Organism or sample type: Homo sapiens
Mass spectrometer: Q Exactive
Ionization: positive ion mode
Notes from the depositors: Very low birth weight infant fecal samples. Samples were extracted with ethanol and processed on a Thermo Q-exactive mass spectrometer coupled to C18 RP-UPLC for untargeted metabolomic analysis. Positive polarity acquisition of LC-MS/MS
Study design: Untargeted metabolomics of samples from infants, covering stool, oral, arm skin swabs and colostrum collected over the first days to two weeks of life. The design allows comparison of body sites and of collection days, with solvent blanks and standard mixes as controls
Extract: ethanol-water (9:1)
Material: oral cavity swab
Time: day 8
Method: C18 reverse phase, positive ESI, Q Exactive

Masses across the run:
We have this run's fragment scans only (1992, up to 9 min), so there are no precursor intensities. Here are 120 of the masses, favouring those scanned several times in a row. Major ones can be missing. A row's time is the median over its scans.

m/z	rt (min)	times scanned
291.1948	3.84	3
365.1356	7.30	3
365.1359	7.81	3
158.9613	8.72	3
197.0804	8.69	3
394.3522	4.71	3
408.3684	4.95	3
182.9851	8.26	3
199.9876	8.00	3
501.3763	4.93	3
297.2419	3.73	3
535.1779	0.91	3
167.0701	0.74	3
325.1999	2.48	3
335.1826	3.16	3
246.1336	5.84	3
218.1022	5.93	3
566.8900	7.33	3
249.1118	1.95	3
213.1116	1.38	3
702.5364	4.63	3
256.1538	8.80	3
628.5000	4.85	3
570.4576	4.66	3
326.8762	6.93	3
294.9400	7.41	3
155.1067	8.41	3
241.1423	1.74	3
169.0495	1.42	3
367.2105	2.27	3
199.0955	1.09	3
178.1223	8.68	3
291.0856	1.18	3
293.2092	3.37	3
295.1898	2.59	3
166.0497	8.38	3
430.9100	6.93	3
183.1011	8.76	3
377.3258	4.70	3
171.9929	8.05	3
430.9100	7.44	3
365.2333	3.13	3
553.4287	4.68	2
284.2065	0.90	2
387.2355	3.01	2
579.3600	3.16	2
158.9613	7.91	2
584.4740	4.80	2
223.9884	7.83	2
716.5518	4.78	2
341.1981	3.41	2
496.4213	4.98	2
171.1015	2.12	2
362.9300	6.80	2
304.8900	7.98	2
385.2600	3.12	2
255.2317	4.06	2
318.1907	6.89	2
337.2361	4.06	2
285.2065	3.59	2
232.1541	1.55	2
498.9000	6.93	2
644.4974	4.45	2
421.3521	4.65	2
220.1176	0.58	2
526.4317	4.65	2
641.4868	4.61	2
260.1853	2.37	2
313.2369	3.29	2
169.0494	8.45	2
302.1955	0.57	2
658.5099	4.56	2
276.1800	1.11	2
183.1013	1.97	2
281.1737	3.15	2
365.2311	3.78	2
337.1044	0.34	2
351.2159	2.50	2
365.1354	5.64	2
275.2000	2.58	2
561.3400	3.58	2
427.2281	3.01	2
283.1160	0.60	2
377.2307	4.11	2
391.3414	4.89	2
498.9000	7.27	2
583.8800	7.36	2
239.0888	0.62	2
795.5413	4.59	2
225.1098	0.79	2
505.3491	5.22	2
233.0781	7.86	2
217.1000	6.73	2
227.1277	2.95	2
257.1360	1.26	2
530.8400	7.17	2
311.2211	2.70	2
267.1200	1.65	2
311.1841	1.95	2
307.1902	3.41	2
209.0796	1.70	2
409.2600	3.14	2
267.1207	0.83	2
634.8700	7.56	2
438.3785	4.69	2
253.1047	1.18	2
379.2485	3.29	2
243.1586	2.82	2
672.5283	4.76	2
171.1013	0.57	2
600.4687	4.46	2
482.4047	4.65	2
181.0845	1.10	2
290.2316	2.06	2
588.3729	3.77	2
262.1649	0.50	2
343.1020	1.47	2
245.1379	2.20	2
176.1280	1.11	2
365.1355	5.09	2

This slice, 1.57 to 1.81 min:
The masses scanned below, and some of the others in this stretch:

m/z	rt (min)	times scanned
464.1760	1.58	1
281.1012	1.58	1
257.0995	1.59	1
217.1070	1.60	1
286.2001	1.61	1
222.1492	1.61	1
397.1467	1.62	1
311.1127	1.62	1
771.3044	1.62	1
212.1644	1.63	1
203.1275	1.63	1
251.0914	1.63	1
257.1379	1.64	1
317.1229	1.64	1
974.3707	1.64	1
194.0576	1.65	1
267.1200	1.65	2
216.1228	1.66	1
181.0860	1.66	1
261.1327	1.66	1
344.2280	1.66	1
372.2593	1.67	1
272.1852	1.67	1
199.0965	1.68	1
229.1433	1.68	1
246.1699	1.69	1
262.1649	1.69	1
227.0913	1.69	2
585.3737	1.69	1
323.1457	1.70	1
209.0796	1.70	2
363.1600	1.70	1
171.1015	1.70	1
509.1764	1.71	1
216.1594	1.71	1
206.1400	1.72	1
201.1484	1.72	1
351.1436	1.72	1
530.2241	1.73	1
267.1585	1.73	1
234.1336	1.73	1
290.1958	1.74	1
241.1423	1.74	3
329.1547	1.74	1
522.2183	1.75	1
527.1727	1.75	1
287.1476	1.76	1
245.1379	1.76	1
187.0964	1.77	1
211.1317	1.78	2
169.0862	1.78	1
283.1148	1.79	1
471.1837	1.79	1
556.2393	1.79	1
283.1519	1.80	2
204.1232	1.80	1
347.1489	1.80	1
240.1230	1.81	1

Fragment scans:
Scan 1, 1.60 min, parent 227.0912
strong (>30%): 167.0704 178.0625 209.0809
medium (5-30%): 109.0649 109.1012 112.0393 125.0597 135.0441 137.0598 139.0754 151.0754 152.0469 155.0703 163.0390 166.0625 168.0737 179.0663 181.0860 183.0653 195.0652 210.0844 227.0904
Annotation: Composition C11H15O5+; not identified further.
Annotated peaks:
109.0649: C7H9O+
109.1012: C8H13+
125.0597: C7H9O2+
135.0441: C8H7O2+
137.0598: C8H9O2+
139.0754: C8H11O2+
151.0754: C9H11O2+
155.0703: C8H11O3+
163.0390: C9H7O3+
166.0625: C9H10O3+•
167.0704: C9H11O3+
178.0625: C10H10O3+•
181.0860: C10H13O3+
183.0653: C9H11O4+
195.0652: C10H11O4+
209.0809: C11H13O4+
227.0904: C11H15O5+ (precursor)

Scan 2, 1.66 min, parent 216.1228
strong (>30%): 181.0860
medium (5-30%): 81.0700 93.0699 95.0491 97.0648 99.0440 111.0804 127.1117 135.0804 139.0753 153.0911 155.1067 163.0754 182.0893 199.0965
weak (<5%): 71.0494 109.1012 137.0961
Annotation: Composition C10H18NO4+; not identified further.
Annotated peaks:
71.0494: C4H7O+
81.0700: C6H9+
93.0699: C7H9+
95.0491: C6H7O+
97.0648: C6H9O+
99.0440: C5H7O2+
109.1012: C8H13+
111.0804: C7H11O+
127.1117: C8H15O+
137.0961: C9H13O+
139.0753: C8H11O2+
153.0911: C9H13O2+
155.1067: C9H15O2+
163.0754: C10H11O2+
181.0860: C10H13O3+
199.0965: C10H15O4+

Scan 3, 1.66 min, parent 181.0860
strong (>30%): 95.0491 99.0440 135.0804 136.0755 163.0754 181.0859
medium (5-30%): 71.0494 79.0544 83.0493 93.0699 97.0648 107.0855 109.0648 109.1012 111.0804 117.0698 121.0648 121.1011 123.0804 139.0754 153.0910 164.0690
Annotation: Composition C10H13O3+; not identified further.
Annotated peaks:
71.0494: C4H7O+
79.0544: C6H7+
83.0493: C5H7O+
93.0699: C7H9+
95.0491: C6H7O+
97.0648: C6H9O+
99.0440: C5H7O2+
107.0855: C8H11+
109.0648: C7H9O+
109.1012: C8H13+
111.0804: C7H11O+
117.0698: C9H9+
121.0648: C8H9O+
139.0754: C8H11O2+
153.0910: C9H13O2+
163.0754: C10H11O2+
181.0859: C10H13O3+ (precursor)

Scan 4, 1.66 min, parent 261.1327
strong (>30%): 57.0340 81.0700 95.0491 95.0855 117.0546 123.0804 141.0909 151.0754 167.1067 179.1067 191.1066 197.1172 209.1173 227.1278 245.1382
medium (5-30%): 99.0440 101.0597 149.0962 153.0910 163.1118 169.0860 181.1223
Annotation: Tentative composition C12H21O6+.
Annotated peaks:
57.0340: C3H5O+
81.0700: C6H9+
95.0491: C6H7O+
95.0855: C7H11+
99.0440: C5H7O2+
101.0597: C5H9O2+
117.0546: C5H9O3+
141.0909: C8H13O2+
151.0754: C9H11O2+
153.0910: C9H13O2+
163.1118: C11H15O+
167.1067: C10H15O2+
169.0860: C9H13O3+
179.1067: C11H15O2+
181.1223: C11H17O2+
197.1172: C11H17O3+

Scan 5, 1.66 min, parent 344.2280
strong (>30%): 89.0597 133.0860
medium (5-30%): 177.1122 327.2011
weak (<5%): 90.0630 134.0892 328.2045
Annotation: C14H30O8, seen as [M+NH4]+; assigned to heptaethylene glycol, OCCOCCOCCOCCOCCOCCOCCO. Class: Organooxygen compounds.
Possible structures for C14H30O8 [M+NH4]+ (probability):
heptaethylene glycol, OCCOCCOCCOCCOCCOCCOCCO (0.96)
other (0.04)
Annotated peaks:
89.0597: C4H9O2+ from *CCOCCO
177.1122: C8H17O4+ from *CCOCCOCCOCCO
327.2011: C14H31O8+

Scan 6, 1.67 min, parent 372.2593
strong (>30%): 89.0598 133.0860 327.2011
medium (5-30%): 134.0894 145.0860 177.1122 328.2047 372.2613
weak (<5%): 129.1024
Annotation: Likely formula C16H34O8 ([M+NH4]+, ion C16H38NO8+). Class: Organooxygen compounds.
Annotated peaks:
89.0598: C4H9O2+
145.0860: C7H13O3+
177.1122: C8H17O4+
327.2011: C14H31O8+
372.2613: C16H38NO8+ (precursor)

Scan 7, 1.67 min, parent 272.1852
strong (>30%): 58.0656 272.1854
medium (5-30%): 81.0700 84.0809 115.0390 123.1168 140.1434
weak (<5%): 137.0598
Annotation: Likely formula C14H25NO4 ([M+H]+, ion C14H26NO4+). Class: Fatty Acyls.
Possible structures for C14H25NO4 [M+H]+ (probability):
COC(=O)CCC(=O)OC1CC(C)(C)NC(C)(C)C1 (0.25)
CC1(C)CC(OC(=O)CCCC(=O)O)CC(C)(C)N1 (0.23)
CC(CC(=O)OC1CC(C)(C)NC(C)(C)C1)C(=O)O (0.04)
other (0.48)
Annotated peaks:
58.0656: C3H8N+
81.0700: C6H9+
84.0809: C5H10N+
115.0390: C5H7O3+
123.1168: C9H15+
137.0598: C8H9O2+
140.1434: C9H18N+
272.1854: C14H26NO4+ (precursor)

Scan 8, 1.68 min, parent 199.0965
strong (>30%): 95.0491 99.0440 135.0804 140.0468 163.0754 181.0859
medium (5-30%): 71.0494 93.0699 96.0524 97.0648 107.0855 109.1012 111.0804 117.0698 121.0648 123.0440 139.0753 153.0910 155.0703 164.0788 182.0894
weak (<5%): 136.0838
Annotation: Composition C10H15O4+; not identified further.
Annotated peaks:
71.0494: C4H7O+
93.0699: C7H9+
95.0491: C6H7O+
97.0648: C6H9O+
99.0440: C5H7O2+
107.0855: C8H11+
109.1012: C8H13+
111.0804: C7H11O+
117.0698: C9H9+
121.0648: C8H9O+
123.0440: C7H7O2+
139.0753: C8H11O2+
140.0468: C7H8O3+•
153.0910: C9H13O2+
155.0703: C8H11O3+
163.0754: C10H11O2+
181.0859: C10H13O3+

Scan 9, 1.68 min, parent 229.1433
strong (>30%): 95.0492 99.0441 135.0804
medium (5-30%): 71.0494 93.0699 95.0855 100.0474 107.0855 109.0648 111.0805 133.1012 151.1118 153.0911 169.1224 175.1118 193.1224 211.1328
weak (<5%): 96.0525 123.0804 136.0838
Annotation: Likely formula C12H20O4 ([M+H]+, ion C12H21O4+).
Annotated peaks:
71.0494: C4H7O+
93.0699: C7H9+
95.0492: C6H7O+
95.0855: C7H11+
99.0441: C5H7O2+
107.0855: C8H11+
109.0648: C7H9O+
111.0805: C7H11O+
151.1118: C10H15O+
153.0911: C9H13O2+
169.1224: C10H17O2+
175.1118: C12H15O+
193.1224: C12H17O2+
211.1328: C12H19O3+

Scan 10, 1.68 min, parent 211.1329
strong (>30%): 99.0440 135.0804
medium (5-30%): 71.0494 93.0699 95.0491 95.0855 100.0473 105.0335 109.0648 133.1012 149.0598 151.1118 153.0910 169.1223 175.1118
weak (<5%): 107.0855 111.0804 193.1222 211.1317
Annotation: Composition C12H19O3+; not identified further.
Annotated peaks:
71.0494: C4H7O+
93.0699: C7H9+
95.0491: C6H7O+
95.0855: C7H11+
99.0440: C5H7O2+
105.0335: C7H5O+
107.0855: C8H11+
109.0648: C7H9O+
111.0804: C7H11O+
149.0598: C9H9O2+
151.1118: C10H15O+
153.0910: C9H13O2+
169.1223: C10H17O2+
175.1118: C12H15O+
193.1222: C12H17O2+
211.1317: C12H19O3+ (precursor)

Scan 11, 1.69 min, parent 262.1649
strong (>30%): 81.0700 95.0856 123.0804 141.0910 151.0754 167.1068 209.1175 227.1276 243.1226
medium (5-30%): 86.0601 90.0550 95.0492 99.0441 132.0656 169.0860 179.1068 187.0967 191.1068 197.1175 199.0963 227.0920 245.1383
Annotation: Composition C12H24NO5+; not identified further.
Annotated peaks:
81.0700: C6H9+
95.0492: C6H7O+
95.0856: C7H11+
99.0441: C5H7O2+
141.0910: C8H13O2+
151.0754: C9H11O2+
167.1068: C10H15O2+
169.0860: C9H13O3+
179.1068: C11H15O2+
187.0967: C9H15O4+
191.1068: C12H15O2+
197.1175: C11H17O3+
199.0963: C10H15O4+
209.1175: C12H17O3+
227.1276: C12H19O4+
245.1383: C12H21O5+

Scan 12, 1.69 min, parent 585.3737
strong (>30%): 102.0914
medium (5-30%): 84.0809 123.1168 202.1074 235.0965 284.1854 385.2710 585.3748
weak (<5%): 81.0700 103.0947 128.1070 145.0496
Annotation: Tentative composition C30H53N2O9+.
Possible structures for C30H52N2O9 [M+H]+ (probability):
CC1(C)CC(OC(=O)CCC(=O)OC2CC(C)(C)N(CCOC(=O)CCC(=O)O)C(C)(C)C2)CC(C)(C)N1CCO (in silico) (0.10)
other (0.90)
Annotated peaks:
81.0700: C6H9+
84.0809: C5H10N+
102.0914: C5H12NO+
123.1168: C9H15+
128.1070: C7H14NO+
145.0496: C6H9O4+
202.1074: C9H16NO4+
235.0965: C13H15O4+
284.1854: C15H26NO4+
385.2710: C20H37N2O5+
585.3748: C30H53N2O9+ (precursor)

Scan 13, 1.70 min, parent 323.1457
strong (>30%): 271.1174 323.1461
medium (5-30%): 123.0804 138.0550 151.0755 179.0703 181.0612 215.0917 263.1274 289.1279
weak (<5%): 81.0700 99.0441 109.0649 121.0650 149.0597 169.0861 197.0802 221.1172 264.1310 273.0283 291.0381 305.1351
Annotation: Likely formula C15H24O6 ([M+Na]+, ion C15H24NaO6+).
Annotated peaks:
81.0700: C6H9+
99.0441: C5H7O2+
109.0649: C7H9O+
121.0650: C8H9O+
149.0597: C9H9O2+
151.0755: C9H11O2+
169.0861: C9H13O3+
179.0703: C10H11O3+
197.0802: C10H13O4+
215.0917: C10H15O5+
221.1172: C13H17O3+
263.1274: C15H19O4+
271.1174: C13H19O6+
305.1351: C15H22NaO5+
323.1461: C15H24NaO6+ (precursor)

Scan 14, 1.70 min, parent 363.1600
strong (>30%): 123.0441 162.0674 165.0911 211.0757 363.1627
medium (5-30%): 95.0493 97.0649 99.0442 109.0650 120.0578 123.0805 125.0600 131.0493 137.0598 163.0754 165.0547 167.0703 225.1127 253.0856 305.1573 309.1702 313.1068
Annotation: Likely calcium adduct ion: CaC16H32O4Cl+.

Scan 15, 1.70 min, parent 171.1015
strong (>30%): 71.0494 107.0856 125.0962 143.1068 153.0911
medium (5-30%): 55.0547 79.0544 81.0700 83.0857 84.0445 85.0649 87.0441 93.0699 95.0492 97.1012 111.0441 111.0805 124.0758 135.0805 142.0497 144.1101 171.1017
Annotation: Composition C9H15O3+; not identified further.
Annotated peaks:
55.0547: C4H7+
71.0494: C4H7O+
79.0544: C6H7+
81.0700: C6H9+
83.0857: C6H11+
85.0649: C5H9O+
87.0441: C4H7O2+
93.0699: C7H9+
95.0492: C6H7O+
97.1012: C7H13+
107.0856: C8H11+
111.0441: C6H7O2+
111.0805: C7H11O+
143.1068: C8H15O2+
153.0911: C9H13O2+
171.1017: C9H15O3+ (precursor)

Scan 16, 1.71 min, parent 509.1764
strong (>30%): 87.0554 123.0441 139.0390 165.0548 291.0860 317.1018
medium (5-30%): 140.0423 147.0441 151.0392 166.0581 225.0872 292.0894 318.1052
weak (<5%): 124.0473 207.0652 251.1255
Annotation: Candidate ion formulas, none certain: C23H29N2O11+ 0.10. By mass alone: 87.0554 C3H7N2O+.

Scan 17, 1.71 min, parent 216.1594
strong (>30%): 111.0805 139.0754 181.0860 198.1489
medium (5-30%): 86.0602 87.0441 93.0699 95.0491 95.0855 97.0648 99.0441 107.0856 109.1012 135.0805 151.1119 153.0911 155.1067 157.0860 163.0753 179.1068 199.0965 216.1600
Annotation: Composition C11H22NO3+; not identified further. This scan alone may not settle the call.
Annotated peaks:
86.0602: C4H8NO+
87.0441: C4H7O2+
93.0699: C7H9+
95.0491: C6H7O+
95.0855: C7H11+
97.0648: C6H9O+
99.0441: C5H7O2+
107.0856: C8H11+
109.1012: C8H13+
111.0805: C7H11O+
139.0754: C8H11O2+
151.1119: C10H15O+
153.0911: C9H13O2+
155.1067: C9H15O2+
157.0860: C8H13O3+
198.1489: C11H20NO2+
216.1600: C11H22NO3+ (precursor)

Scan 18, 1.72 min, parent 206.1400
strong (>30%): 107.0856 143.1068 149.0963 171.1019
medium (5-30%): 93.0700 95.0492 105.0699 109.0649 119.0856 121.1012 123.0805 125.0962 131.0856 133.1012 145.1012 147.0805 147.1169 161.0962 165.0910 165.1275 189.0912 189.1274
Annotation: Tentative composition C9H20NO4+. This ion alone may not settle the call. Some main peaks are unassigned, so the spectrum may be mixed.

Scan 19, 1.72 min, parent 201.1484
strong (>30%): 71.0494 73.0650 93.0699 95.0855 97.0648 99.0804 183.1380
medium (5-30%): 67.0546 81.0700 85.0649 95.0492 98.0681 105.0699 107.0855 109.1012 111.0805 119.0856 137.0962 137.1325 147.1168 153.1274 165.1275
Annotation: Likely formula C11H20O3 ([M+H]+, ion C11H21O3+).
Annotated peaks:
67.0546: C5H7+
71.0494: C4H7O+
73.0650: C4H9O+
81.0700: C6H9+
85.0649: C5H9O+
93.0699: C7H9+
95.0492: C6H7O+
95.0855: C7H11+
97.0648: C6H9O+
99.0804: C6H11O+
105.0699: C8H9+
107.0855: C8H11+
109.1012: C8H13+
111.0805: C7H11O+
119.0856: C9H11+
137.0962: C9H13O+
137.1325: C10H17+
147.1168: C11H15+
153.1274: C10H17O+
165.1275: C11H17O+
183.1380: C11H19O2+

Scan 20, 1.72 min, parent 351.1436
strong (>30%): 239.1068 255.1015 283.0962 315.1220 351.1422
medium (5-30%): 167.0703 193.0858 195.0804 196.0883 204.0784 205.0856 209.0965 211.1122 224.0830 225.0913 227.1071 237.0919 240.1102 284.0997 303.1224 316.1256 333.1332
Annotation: Level 4: C18H23O7+.
Annotated peaks:
167.0703: C9H11O3+
193.0858: C11H13O3+
196.0883: C14H12O+•
204.0784: C12H12O3+•
205.0856: C12H13O3+
209.0965: C15H13O+
211.1122: C15H15O+
224.0830: C15H12O2+•
225.0913: C15H13O2+
227.1071: C15H15O2+
237.0919: C16H13O2+
239.1068: C16H15O2+
255.1015: C16H15O3+
283.0962: C17H15O4+
303.1224: C17H19O5+
315.1220: C18H19O5+
333.1332: C18H21O6+
351.1422: C18H23O7+ (precursor)

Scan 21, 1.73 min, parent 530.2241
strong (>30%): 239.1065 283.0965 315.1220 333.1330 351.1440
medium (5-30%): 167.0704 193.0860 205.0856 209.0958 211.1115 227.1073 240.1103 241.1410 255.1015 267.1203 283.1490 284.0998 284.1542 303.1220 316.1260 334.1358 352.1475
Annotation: Tentative composition C24H36NO12+.
Annotated peaks:
167.0704: C9H11O3+
193.0860: C11H13O3+
205.0856: C12H13O3+
209.0958: C15H13O+
211.1115: C15H15O+
227.1073: C15H15O2+
239.1065: C16H15O2+
255.1015: C16H15O3+
283.0965: C17H15O4+
283.1490: C22H19+
303.1220: C17H19O5+
333.1330: C18H21O6+
351.1440: C18H23O7+

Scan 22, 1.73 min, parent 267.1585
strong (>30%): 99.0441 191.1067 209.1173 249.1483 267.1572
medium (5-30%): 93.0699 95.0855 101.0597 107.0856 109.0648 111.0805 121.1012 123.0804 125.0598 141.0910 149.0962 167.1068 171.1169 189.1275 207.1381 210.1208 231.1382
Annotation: Composition C15H23O4+; not identified further.
Annotated peaks:
93.0699: C7H9+
95.0855: C7H11+
99.0441: C5H7O2+
101.0597: C5H9O2+
107.0856: C8H11+
109.0648: C7H9O+
111.0805: C7H11O+
125.0598: C7H9O2+
141.0910: C8H13O2+
167.1068: C10H15O2+
171.1169: C13H15+
189.1275: C13H17O+
191.1067: C12H15O2+
207.1381: C13H19O2+
209.1173: C12H17O3+
231.1382: C15H19O2+
249.1483: C15H21O3+
267.1572: C15H23O4+ (precursor)

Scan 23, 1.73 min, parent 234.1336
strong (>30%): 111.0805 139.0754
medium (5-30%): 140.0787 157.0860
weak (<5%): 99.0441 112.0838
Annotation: Likely formula C10H16O5 ([M+NH4]+, ion C10H20NO5+).
Annotated peaks:
99.0441: C5H7O2+
111.0805: C7H11O+
139.0754: C8H11O2+
157.0860: C8H13O3+

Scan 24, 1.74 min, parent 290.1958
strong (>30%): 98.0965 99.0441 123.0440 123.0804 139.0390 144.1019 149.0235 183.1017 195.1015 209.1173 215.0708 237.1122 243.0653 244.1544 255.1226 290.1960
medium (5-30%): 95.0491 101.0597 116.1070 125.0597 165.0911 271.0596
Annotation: Tentative composition C14H28NO5+. This scan alone may not settle the call.
Annotated peaks:
95.0491: C6H7O+
98.0965: C6H12N+
99.0441: C5H7O2+
101.0597: C5H9O2+
116.1070: C6H14NO+
123.0440: C7H7O2+
125.0597: C7H9O2+
139.0390: C7H7O3+
144.1019: C7H14NO2+
195.1015: C11H15O3+
209.1173: C12H17O3+
244.1544: C12H22NO4+
290.1960: C14H28NO5+ (precursor)

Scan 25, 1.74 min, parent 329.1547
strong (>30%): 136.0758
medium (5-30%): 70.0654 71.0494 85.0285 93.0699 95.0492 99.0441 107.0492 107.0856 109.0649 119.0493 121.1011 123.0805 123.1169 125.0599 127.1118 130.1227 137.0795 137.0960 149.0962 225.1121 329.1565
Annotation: Tentative composition C14H26NaO7+. This ion alone may not settle the call. Some main peaks are unassigned, so the spectrum may be mixed.

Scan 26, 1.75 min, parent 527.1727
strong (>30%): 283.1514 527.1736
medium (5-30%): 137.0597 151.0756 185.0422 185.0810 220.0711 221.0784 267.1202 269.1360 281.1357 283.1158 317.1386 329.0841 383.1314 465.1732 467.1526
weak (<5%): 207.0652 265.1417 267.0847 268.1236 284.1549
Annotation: Tentative composition C22H32NaO13+.
Annotated peaks:
137.0597: C8H9O2+
151.0756: C9H11O2+
185.0422: C6H10NaO5+
185.0810: C9H13O4+
207.0652: C11H11O4+
220.0711: C10H13NaO4+•
221.0784: C10H14NaO4+
265.1417: C13H22NaO4+
267.1202: C12H20NaO5+
269.1360: C12H22NaO5+
281.1357: C13H22NaO5+
283.1158: C12H20NaO6+
283.1514: C13H24NaO5+
317.1386: C18H21O5+
329.0841: C12H18NaO9+
465.1732: C21H30NaO10+
467.1526: C20H28NaO11+
527.1736: C22H32NaO13+ (precursor)

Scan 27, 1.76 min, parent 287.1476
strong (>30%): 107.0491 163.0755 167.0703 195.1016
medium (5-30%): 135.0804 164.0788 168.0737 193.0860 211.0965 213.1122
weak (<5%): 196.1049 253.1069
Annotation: Likely formula C14H22O6 ([M+H]+, ion C14H23O6+).
Possible structures for C14H22O6 [M+H]+ (probability):
COc1cc(CCCO)cc(OC)c1OC(CO)CO (0.14)
other (0.86)
Annotated peaks:
107.0491: C7H7O+
167.0703: C9H11O3+
193.0860: C11H13O3+
195.1016: C11H15O3+
211.0965: C11H15O4+
213.1122: C11H17O4+
253.1069: C13H17O5+

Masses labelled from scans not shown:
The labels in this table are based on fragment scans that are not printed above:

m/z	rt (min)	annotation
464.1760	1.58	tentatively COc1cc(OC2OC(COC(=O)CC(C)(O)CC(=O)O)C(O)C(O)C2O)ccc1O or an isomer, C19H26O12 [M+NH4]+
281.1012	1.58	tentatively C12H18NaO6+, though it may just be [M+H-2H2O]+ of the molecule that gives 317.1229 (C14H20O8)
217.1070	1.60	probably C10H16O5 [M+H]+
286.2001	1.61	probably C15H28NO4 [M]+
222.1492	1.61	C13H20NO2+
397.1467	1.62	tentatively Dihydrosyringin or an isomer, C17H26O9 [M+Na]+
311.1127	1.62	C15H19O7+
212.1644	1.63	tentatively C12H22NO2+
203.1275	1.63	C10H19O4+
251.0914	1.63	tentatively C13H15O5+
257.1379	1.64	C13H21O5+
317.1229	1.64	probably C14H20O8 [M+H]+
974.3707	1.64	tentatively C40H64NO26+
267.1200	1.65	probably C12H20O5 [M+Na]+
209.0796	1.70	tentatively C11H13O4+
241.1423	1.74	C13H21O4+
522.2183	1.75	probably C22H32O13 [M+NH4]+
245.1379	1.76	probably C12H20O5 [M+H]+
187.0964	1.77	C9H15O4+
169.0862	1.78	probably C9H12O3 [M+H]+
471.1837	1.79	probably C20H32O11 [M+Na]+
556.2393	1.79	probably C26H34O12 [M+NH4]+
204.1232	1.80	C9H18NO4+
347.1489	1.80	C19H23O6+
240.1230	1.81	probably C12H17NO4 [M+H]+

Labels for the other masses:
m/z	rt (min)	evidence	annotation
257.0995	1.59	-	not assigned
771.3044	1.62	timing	probably [2M+Na]+ of the molecule that gives 397.1467 (tentatively Dihydrosyringin or an isomer)
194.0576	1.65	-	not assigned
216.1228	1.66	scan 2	C10H18NO4+
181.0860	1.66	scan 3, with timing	probably [M+H-2H2O]+ of the molecule that gives 217.1070 (C10H16O5)
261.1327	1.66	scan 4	tentatively C12H21O6+
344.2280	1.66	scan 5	heptaethylene glycol, C14H30O8 [M+NH4]+, usually a lab contaminant
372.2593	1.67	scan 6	probably C16H34O8 [M+NH4]+
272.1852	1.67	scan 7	probably C14H25NO4 [M+H]+
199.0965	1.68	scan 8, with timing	probably [M+H-H2O]+ of the molecule that gives 217.1070 (C10H16O5)
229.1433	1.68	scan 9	probably C12H20O4 [M+H]+
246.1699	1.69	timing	probably [M+NH4]+ of the molecule that gives 229.1433 (C12H20O4)
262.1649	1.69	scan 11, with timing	probably [M+NH4]+ of the molecule that gives 245.1379 (C12H20O5)
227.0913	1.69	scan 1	C11H15O5+
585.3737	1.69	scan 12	tentatively C30H53N2O9+
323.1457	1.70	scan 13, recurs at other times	probably C15H24O6 [M+Na]+ (perhaps background, or a peak's tail)
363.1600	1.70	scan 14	probably a calcium adduct ion
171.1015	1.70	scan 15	C9H15O3+
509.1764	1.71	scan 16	not assigned
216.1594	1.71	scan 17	probably C11H22NO3+
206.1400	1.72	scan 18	tentatively C9H20NO4+ (the spectrum may be mixed)
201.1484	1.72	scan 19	probably C11H20O3 [M+H]+
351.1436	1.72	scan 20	C18H23O7+
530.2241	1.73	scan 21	tentatively C24H36NO12+
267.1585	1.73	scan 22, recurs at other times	C15H23O4+ (perhaps background, or a peak's tail)
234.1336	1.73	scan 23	probably C10H16O5 [M+NH4]+
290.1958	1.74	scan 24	tentatively C14H28NO5+
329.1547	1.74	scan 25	tentatively C14H26NaO7+ (the spectrum may be mixed)
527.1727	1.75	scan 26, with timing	probably [M+Na]+ of the molecule that gives 522.2183 (C22H32O13)
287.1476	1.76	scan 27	probably C14H22O6 [M+H]+
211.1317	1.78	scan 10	C12H19O3+
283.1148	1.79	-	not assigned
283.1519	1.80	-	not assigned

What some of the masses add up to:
- At 1.60 min, 3 masses probably come from one molecule, C10H16O5: 217.1070 [M+H]+, 199.0965 [M+H-H2O]+ and 181.0860 [M+H-2H2O]+.
- At 1.62 min, 2 masses probably come from one molecule, tentatively Dihydrosyringin or an isomer (C17H26O9): 397.1467 [M+Na]+ and 771.3044 [2M+Na]+.
- At 1.68 min, 2 masses probably come from one molecule, C12H20O4: 229.1433 [M+H]+ and 246.1699 [M+NH4]+.
- At 1.75 min, 2 masses probably come from one molecule, C22H32O13: 522.2183 [M+NH4]+ and 527.1727 [M+Na]+.
- At 1.76 min, 2 masses probably come from one molecule, C12H20O5: 245.1379 [M+H]+ and 262.1649 [M+NH4]+.